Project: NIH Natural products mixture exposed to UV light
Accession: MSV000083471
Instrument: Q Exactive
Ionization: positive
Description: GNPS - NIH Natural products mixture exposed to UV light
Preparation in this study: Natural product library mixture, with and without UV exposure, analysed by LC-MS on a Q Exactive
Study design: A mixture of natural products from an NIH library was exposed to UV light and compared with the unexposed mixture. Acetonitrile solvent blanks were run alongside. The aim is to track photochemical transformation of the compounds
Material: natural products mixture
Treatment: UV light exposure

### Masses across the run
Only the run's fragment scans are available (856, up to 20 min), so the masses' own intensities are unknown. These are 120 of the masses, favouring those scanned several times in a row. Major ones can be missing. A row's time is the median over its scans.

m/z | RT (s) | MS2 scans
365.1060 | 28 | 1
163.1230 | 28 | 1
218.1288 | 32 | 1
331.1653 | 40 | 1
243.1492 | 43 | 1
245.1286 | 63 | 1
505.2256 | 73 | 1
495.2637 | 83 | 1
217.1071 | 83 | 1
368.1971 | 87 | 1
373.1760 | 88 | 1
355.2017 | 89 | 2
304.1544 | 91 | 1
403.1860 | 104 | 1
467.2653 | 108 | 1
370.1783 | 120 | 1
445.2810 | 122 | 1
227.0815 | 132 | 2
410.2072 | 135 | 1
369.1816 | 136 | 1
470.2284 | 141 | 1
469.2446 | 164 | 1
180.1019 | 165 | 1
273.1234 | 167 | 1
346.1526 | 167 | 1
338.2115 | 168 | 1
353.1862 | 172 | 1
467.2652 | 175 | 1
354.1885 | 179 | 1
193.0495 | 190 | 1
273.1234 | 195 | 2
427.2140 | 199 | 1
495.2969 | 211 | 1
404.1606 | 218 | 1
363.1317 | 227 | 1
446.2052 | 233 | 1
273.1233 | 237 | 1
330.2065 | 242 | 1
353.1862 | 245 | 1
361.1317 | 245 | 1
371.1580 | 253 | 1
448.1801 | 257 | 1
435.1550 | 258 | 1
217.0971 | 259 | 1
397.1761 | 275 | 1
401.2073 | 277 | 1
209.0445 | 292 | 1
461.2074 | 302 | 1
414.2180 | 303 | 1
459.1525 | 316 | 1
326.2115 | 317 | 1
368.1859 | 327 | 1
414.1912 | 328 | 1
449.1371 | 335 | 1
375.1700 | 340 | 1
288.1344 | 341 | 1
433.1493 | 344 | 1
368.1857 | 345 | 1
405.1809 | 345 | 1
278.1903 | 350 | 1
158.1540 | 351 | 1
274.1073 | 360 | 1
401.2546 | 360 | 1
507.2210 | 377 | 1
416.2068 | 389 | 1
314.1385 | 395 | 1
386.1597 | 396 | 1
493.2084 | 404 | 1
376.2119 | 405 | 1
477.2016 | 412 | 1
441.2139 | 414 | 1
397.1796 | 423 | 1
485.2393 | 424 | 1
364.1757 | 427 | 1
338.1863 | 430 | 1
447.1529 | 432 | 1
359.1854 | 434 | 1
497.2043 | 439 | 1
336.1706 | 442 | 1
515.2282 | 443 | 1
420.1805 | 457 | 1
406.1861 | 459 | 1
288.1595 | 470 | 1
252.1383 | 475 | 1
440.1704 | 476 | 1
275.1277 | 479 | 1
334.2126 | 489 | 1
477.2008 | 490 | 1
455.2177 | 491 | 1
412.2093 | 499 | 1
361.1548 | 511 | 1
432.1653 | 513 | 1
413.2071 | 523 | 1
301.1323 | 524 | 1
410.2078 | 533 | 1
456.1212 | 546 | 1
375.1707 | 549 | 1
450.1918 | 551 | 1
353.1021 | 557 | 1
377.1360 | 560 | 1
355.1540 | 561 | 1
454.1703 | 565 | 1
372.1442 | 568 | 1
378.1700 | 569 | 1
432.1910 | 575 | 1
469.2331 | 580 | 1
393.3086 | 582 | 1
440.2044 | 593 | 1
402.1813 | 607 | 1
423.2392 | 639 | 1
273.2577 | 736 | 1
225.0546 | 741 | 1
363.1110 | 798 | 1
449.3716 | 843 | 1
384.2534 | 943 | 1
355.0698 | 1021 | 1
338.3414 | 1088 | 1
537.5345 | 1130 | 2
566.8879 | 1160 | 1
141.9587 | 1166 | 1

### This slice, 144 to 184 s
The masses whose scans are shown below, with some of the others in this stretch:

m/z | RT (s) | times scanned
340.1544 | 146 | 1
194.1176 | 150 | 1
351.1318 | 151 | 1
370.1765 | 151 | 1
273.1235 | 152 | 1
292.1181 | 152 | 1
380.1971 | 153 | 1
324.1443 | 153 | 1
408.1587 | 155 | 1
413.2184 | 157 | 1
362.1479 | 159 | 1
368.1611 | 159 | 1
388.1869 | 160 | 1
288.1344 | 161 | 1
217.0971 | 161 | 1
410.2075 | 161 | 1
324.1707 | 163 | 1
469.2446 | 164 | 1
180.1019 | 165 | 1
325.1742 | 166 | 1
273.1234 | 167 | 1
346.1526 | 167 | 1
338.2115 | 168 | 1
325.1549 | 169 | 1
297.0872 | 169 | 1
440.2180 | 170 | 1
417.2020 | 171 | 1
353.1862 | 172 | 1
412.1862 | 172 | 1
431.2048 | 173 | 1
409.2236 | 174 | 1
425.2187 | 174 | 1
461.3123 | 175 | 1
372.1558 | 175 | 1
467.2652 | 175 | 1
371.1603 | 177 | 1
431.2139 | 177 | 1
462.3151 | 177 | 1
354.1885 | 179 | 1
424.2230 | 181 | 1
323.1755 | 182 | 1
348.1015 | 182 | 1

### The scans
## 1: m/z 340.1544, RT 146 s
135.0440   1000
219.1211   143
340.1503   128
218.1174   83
Ion formula C20H22NO4+; adduct and structure open. (p = 0.90)

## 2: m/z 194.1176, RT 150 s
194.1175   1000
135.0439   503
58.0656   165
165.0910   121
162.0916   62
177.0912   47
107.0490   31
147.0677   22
Ion formula C11H16NO2+; adduct and structure open. (p = 1.00)

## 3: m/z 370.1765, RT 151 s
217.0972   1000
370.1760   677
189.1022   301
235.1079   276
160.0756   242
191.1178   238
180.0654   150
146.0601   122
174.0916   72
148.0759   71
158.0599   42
[M+H]+ of C20H23N3O4; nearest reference COc1ccc(NC(=O)N2CC3CC(C2)c2cccc(=O)n2C3)c(OC)c1, or a close isomer. The isomer COc1ccc(OC)c(NC(=O)N2CC3CC(C2)c2cccc(=O)n2C3)c1 fits about as well.

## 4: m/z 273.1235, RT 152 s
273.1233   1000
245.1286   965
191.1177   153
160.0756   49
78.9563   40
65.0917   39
Ion formula C15H17N2O3+; adduct and structure open. (p = 0.99)

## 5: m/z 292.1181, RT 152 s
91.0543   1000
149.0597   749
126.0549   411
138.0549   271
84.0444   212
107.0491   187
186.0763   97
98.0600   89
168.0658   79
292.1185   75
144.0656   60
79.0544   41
Ion formula C15H18NO5+; adduct and structure open. (p = 0.99) Likely class: Pyranodioxins.

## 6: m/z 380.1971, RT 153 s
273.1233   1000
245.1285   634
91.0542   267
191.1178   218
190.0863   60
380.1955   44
C22H25N3O3, [M+H]+, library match (level 2). SMILES O=C(CCC(=O)N1CC2CC(C1)c1cccc(=O)n1C2)NCc1ccccc1

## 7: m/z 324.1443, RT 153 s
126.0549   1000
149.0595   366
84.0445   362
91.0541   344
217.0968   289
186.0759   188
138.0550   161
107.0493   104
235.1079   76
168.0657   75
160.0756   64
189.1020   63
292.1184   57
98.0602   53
Likely COC1OC2COC(c3ccccc3)OC2C(O)C1NC(C)=O (C16H21NO6, [M+H]+). (p = 0.81).
Structure candidates for C16H21NO6 [M+H]+, most likely first: COC1OC2COC(c3ccccc3)OC2C(O)C1NC(C)=O (0.81) | something else (0.19)

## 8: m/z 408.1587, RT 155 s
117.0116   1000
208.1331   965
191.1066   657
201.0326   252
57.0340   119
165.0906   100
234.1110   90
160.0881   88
Formula candidates: C19H26N3O5S+ 0.83. If right, neutral C19H25N3O5S, [M+H]+.

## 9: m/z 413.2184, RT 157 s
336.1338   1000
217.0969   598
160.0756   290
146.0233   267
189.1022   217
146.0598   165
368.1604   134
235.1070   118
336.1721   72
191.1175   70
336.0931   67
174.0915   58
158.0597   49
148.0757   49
Ion C22H29N4O4+, likely [M+NH4]+ of C22H25N3O4; structure open. (p = 0.92).
Structure candidates for C22H25N3O4 [M+NH4]+, most likely first: CCCOC(=O)c1ccc(NC(=O)N2CC3CC(C2)c2cccc(=O)n2C3)cc1 (in silico) (0.07) | CCCOC(=O)c1ccccc1NC(=O)N1CC2CC(C1)c1cccc(=O)n1C2 (in silico) (0.06) | something else (0.87)

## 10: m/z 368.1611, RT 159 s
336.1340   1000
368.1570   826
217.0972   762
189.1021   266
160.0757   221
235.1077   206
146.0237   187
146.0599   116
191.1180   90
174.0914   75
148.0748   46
C20H21N3O4, [M+H]+: n12c(cccc1=O)C1CC(CN(C(=O)Nc3ccccc3C(=O)OC)C1)C2 or an isomer (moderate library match). The isomer COC(=O)c1cccc(NC(=O)N2CC3CC(C2)c2cccc(=O)n2C3)c1 fits about as well.

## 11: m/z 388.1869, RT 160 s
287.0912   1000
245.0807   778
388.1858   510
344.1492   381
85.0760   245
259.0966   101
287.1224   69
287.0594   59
Ion formula probably C20H26N3O5+. This ion alone may not settle the call. (p = 0.50)

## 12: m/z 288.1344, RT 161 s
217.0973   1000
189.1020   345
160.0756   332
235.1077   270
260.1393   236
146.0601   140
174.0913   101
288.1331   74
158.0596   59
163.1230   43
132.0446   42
Mass differences fit CO to 260.1393. Tentatively CC(NC(=O)N1CC2CC(C1)c1cccc(=O)n1C2)C(=O)O or a related isomer (C15H19N3O4, [M+H-H2O]+). (p = 0.52).
Structure candidates for C15H19N3O4 [M+H-H2O]+, most likely first: CC(NC(=O)N1CC2CC(C1)c1cccc(=O)n1C2)C(=O)O (0.43) | something else (0.57)

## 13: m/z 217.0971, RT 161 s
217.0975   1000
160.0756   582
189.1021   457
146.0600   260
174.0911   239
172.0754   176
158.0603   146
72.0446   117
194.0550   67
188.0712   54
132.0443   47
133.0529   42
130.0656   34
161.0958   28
Ion formula C12H13N2O2+; adduct and structure open. Possibly formed in the source. (p = 1.00)

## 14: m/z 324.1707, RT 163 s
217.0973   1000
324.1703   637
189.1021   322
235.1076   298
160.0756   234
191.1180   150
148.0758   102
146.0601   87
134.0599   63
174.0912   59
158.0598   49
Level 3: C19H21N3O2 | [M+H]+ | Cc1cccc(NC(=O)N2CC3CC(C2)c2cccc(=O)n2C3)c1 or isomer

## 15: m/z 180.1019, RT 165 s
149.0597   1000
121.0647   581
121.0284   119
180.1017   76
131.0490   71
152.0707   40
Ion formula C10H14NO2+; adduct and structure open. (p = 1.00)

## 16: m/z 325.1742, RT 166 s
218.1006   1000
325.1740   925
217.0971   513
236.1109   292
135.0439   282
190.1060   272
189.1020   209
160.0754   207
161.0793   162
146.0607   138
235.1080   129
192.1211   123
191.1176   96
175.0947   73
Ion formula C19H22N3O2+; adduct and structure open. The selected precursor is its M+1 isotope peak.

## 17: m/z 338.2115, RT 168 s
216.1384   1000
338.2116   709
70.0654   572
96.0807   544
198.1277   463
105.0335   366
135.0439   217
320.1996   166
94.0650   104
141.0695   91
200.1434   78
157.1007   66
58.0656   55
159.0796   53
lobeline, CN1C(CC(=O)c2ccccc2)CCCC1CC(O)c1ccccc1 or a close isomer (C22H27NO2, [M+H]+). (p = 0.97).
Structure candidates for C22H27NO2 [M+H]+, most likely first: lobeline, CN1C(CC(=O)c2ccccc2)CCCC1CC(O)c1ccccc1 (0.34) | something else (0.66)

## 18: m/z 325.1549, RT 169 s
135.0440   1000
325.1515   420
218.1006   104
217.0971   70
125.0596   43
Ion C19H21N2O3+, likely [M+H]+ of C19H20N2O3; structure open. (p = 0.89).
Structure candidates for C19H20N2O3 [M+H]+, most likely first: COc1cccc(C(=O)N2CC3CC(C2)c2cccc(=O)n2C3)c1 (0.13) | something else (0.87)

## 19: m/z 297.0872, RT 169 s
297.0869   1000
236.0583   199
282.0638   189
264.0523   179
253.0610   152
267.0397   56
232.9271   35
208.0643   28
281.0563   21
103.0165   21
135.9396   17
Ion C16H13N2O4+, likely [M+H]+ of C16H12N2O4; structure open. (p = 0.99). Likely class: Indolonaphthyridine alkaloids.
Structure candidates for C16H12N2O4 [M+H]+, most likely first: COc1c(OC)c2nccc3c4cc(O)ccc4n(c1=O)c23 (0.19) | 2-Hydroxy-4,5-dimethoxy-canthin-6-one, COc1c(OC)c2nc(O)cc3c4ccccc4n(c1=O)c23 (0.09) | something else (0.72)

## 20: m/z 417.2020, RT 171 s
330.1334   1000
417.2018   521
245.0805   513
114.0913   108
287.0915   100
Likely COc1ccc(C(CC(=O)NCCN2CCOCC2)c2oc(C)cc(=O)c2O)cc1 (C22H28N2O6, [M+H]+). (p = 0.73).
Structure candidates for C22H28N2O6 [M+H]+, most likely first: COc1ccc(C(CC(=O)NCCN2CCOCC2)c2oc(C)cc(=O)c2O)cc1 (0.73) | something else (0.27)

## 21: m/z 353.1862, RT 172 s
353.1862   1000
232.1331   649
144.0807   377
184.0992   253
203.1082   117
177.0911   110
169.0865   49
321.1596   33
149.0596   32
Tentatively CC1c2cc3c(cc2CCN1CC(=O)Nc1ccccc1)OCCCO3 (C21H24N2O3, [M+H]+). (p = 0.56).
Structure candidates for C21H24N2O3 [M+H]+, most likely first: CC1c2cc3c(cc2CCN1CC(=O)Nc1ccccc1)OCCCO3 (0.56) | O=C(CN1CCCC1c1ccc2c(c1)OCCCO2)Nc1ccccc1 (0.19) | something else (0.25)

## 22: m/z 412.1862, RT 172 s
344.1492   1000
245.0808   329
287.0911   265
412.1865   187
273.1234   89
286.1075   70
Tentatively COc1ccc(C(CC(=O)NCCCn2ccnc2)c2oc(C)cc(=O)c2O)cc1 or a related isomer (C22H25N3O5, [M+H]+). (p = 0.51). Likely class: Phenol ethers.
Structure candidates for C22H25N3O5 [M+H]+, most likely first: COc1ccc(C(CC(=O)NCCCn2ccnc2)c2oc(C)cc(=O)c2O)cc1 (0.42) | something else (0.58)

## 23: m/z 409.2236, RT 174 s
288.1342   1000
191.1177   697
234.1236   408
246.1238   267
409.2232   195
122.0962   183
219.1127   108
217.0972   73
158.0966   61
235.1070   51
Ion C23H29N4O3+, likely [M+H]+ of C23H28N4O3; structure open. (p = 1.00).
Structure candidates for C23H28N4O3 [M+H]+, most likely first: Cc1ccc(NC(=O)CCNC(=O)N2CC3CC(C2)c2cccc(=O)n2C3)c(C)c1 (0.06) | Cc1ccc(C)c(NC(=O)CCNC(=O)N2CC3CC(C2)c2cccc(=O)n2C3)c1 (0.04) | something else (0.90)

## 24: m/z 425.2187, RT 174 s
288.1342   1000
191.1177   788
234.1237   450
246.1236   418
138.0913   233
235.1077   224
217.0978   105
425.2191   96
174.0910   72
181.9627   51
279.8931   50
Level 3: C23H28N4O4 | [M+H]+ | CCOc1ccc(NC(=O)CCNC(=O)N2CC3CC(C2)c2cccc(=O)n2C3)cc1 or isomer

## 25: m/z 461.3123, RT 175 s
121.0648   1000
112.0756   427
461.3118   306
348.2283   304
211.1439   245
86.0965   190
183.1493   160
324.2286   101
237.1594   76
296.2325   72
C25H40N4O4, [M+H]+, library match (level 2). SMILES C1CC(C(=O)NC(C(=O)NCc2ccc(OC)cc2)C(C)C)CCN1C(=O)C(N)CC(C)C Stereochemistry is not determined.

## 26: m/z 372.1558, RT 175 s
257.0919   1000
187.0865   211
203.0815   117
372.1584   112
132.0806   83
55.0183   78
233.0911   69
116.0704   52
Likely O=C(O)C1CCCN1C(=O)CCN1C(=O)C2Cc3ccccc3CN2C1=O (C19H21N3O5, [M+H]+). (p = 0.85). Likely class: Carboxylic acids and derivatives.
Structure candidates for C19H21N3O5 [M+H]+, most likely first: O=C(O)C1CCCN1C(=O)CCN1C(=O)C2Cc3ccccc3CN2C1=O (0.85) | something else (0.15)

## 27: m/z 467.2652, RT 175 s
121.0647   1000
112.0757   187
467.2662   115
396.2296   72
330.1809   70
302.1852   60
COc1ccc(CNC(=O)C(C)NC(=O)C2CCN(C(=O)C(N)Cc3ccccc3)CC2)cc1 or a close isomer (C26H34N4O4, [M+H]+). (p = 0.98). Likely class: Carboxylic acids and derivatives.
Structure candidates for C26H34N4O4 [M+H]+, most likely first: COc1ccc(CNC(=O)C(C)NC(=O)C2CCN(C(=O)C(N)Cc3ccccc3)CC2)cc1 (0.42) | something else (0.58)

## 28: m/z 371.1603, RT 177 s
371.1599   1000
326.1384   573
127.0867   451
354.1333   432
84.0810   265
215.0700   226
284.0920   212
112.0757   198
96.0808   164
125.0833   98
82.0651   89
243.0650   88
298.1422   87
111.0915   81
Mass differences fit NH3 to 354.1333, CH3NO to 326.1384. Likely NC(=O)C1CCN(C(=O)COc2ccc3c4c(c(=O)oc3c2)CCC4)CC1 (C20H22N2O5, [M+H]+). (p = 0.85).
Structure candidates for C20H22N2O5 [M+H]+, most likely first: NC(=O)C1CCN(C(=O)COc2ccc3c4c(c(=O)oc3c2)CCC4)CC1 (0.85) | something else (0.15)

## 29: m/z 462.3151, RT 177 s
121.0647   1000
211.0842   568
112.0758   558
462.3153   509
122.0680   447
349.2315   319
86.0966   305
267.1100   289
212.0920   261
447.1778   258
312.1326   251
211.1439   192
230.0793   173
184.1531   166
Tentatively COc1ccc(CNC(=O)C(NC(=O)C2CCN(C(=O)C(N)CC(C)C)CC2)C(C)C)cc1 or a related isomer (C25H40N4O4, [M+H]+). (p = 0.56) Likely class: Carboxylic acids and derivatives. The selected precursor is its M+1 isotope peak.

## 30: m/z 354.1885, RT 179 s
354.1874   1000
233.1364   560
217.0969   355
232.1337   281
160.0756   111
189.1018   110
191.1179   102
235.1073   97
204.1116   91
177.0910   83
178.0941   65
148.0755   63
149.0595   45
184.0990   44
No confident match or formula.

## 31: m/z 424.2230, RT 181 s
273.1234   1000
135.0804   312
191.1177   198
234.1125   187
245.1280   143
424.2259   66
Ion C24H30N3O4+, likely [M+H]+ of C24H29N3O4; structure open. (p = 1.00).
Structure candidates for C24H29N3O4 [M+H]+, most likely first: COc1ccccc1CCNC(=O)CCC(=O)N1CC2CC(C1)c1cccc(=O)n1C2 (0.19) | COc1ccc(CCNC(=O)CCC(=O)N2CC3CC(C2)c2cccc(=O)n2C3)cc1 (0.08) | something else (0.73)

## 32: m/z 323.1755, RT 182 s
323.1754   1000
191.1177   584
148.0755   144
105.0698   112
O=C(CCc1ccccc1)N1CC2CC(C1)c1cccc(=O)n1C2 or a close isomer (C20H22N2O2, [M+H]+). (p = 0.90).
Structure candidates for C20H22N2O2 [M+H]+, most likely first: O=C(CCc1ccccc1)N1CC2CC(C1)c1cccc(=O)n1C2 (0.41) | something else (0.59)

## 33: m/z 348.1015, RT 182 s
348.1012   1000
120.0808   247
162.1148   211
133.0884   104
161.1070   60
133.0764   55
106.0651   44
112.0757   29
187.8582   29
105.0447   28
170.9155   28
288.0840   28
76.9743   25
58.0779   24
Ion C16H18N3O4S+, likely [M+H]+ of C16H17N3O4S; structure open. (p = 0.98).
Structure candidates for C16H17N3O4S [M+H]+, most likely first: O=[N+]([O-])c1ccc(S(=O)(=O)N2CCCCC2c2cccnc2)cc1 (in silico) (0.14) | O=[N+]([O-])c1ccccc1S(=O)(=O)N1CCCCC1c1cccnc1 (in silico) (0.06) | 3-[1-(3-nitrophenyl)sulfonylpiperidin-2-yl]pyridine, O=[N+]([O-])c1cccc(S(=O)(=O)N2CCCCC2c2cccnc2)c1 (0.05) | something else (0.75)

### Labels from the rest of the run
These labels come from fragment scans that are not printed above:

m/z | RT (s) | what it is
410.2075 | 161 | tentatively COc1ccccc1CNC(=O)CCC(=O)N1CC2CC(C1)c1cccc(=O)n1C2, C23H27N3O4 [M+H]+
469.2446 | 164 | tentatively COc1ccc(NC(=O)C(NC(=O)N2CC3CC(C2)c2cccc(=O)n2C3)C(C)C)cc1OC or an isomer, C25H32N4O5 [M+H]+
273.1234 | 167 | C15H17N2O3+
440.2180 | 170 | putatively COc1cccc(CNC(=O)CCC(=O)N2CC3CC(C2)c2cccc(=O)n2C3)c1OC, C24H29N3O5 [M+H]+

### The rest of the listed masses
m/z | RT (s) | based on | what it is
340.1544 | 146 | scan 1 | C20H22NO4+
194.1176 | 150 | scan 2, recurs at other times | C11H16NO2+ (perhaps background, or a peak's tail)
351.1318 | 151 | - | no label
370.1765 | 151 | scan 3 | tentatively COc1ccc(NC(=O)N2CC3CC(C2)c2cccc(=O)n2C3)c(OC)c1 or an isomer, C20H23N3O4 [M+H]+
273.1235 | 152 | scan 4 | C15H17N2O3+
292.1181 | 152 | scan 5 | C15H18NO5+
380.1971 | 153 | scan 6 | putatively O=C(CCC(=O)N1CC2CC(C1)c1cccc(=O)n1C2)NCc1ccccc1, C22H25N3O3 [M+H]+
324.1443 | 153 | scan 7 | likely COC1OC2COC(c3ccccc3)OC2C(O)C1NC(C)=O, C16H21NO6 [M+H]+
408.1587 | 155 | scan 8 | no label
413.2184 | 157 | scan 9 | probably C22H25N3O4 [M+NH4]+
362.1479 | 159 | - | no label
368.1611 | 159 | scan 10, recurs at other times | tentatively COC(=O)c1ccccc1NC(=O)N1CC2CC(C1)c1cccc(=O)n1C2 or an isomer, C20H21N3O4 [M+H]+ (perhaps background, or a peak's tail)
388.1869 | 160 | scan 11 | tentatively C20H26N3O5+
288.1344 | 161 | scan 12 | tentatively CC(NC(=O)N1CC2CC(C1)c1cccc(=O)n1C2)C(=O)O or an isomer, C15H19N3O4 [M+H-H2O]+
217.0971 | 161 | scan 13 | C12H13N2O2+
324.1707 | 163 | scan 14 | tentatively Cc1cccc(NC(=O)N2CC3CC(C2)c2cccc(=O)n2C3)c1 or an isomer, C19H21N3O2 [M+H]+
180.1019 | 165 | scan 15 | C10H14NO2+
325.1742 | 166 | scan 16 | perhaps an isotope peak of C19H22N3O2+
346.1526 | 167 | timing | probably [M+Na]+ of the molecule that gives 324.1707 (tentatively Cc1cccc(NC(=O)N2CC3CC(C2)c2cccc(=O)n2C3)c1 or an isomer)
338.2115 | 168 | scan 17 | lobeline or an isomer, C22H27NO2 [M+H]+
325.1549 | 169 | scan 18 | probably C19H20N2O3 [M+H]+
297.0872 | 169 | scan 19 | probably C16H12N2O4 [M+H]+
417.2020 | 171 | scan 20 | likely COc1ccc(C(CC(=O)NCCN2CCOCC2)c2oc(C)cc(=O)c2O)cc1, C22H28N2O6 [M+H]+
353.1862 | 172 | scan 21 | tentatively CC1c2cc3c(cc2CCN1CC(=O)Nc1ccccc1)OCCCO3, C21H24N2O3 [M+H]+
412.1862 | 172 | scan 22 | tentatively COc1ccc(C(CC(=O)NCCCn2ccnc2)c2oc(C)cc(=O)c2O)cc1 or an isomer, C22H25N3O5 [M+H]+
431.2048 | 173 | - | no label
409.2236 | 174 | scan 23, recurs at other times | probably C23H28N4O3 [M+H]+ (perhaps background, or a peak's tail)
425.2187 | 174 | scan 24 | tentatively CCOc1ccc(NC(=O)CCNC(=O)N2CC3CC(C2)c2cccc(=O)n2C3)cc1 or an isomer, C23H28N4O4 [M+H]+
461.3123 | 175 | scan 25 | putatively COc1ccc(CNC(=O)C(NC(=O)C2CCN(C(=O)C(N)CC(C)C)CC2)C(C)C)cc1 or an isomer, C25H40N4O4 [M+H]+
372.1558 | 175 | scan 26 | likely O=C(O)C1CCCN1C(=O)CCN1C(=O)C2Cc3ccccc3CN2C1=O, C19H21N3O5 [M+H]+
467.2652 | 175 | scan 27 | COc1ccc(CNC(=O)C(C)NC(=O)C2CCN(C(=O)C(N)Cc3ccccc3)CC2)cc1 or an isomer, C26H34N4O4 [M+H]+
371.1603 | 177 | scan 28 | likely NC(=O)C1CCN(C(=O)COc2ccc3c4c(c(=O)oc3c2)CCC4)CC1, C20H22N2O5 [M+H]+
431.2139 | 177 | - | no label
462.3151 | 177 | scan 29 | perhaps an isotope peak of C25H41N4O4+
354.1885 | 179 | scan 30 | no label
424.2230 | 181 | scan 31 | probably C24H29N3O4 [M+H]+
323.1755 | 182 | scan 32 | O=C(CCc1ccccc1)N1CC2CC(C1)c1cccc(=O)n1C2 or an isomer, C20H22N2O2 [M+H]+
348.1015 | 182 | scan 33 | probably C16H17N3O4S [M+H]+

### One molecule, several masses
- At 163 s, 2 masses probably come from one molecule, tentatively Cc1cccc(NC(=O)N2CC3CC(C2)c2cccc(=O)n2C3)c1 or an isomer (C19H21N3O2): 324.1707 [M+H]+ and 346.1526 [M+Na]+.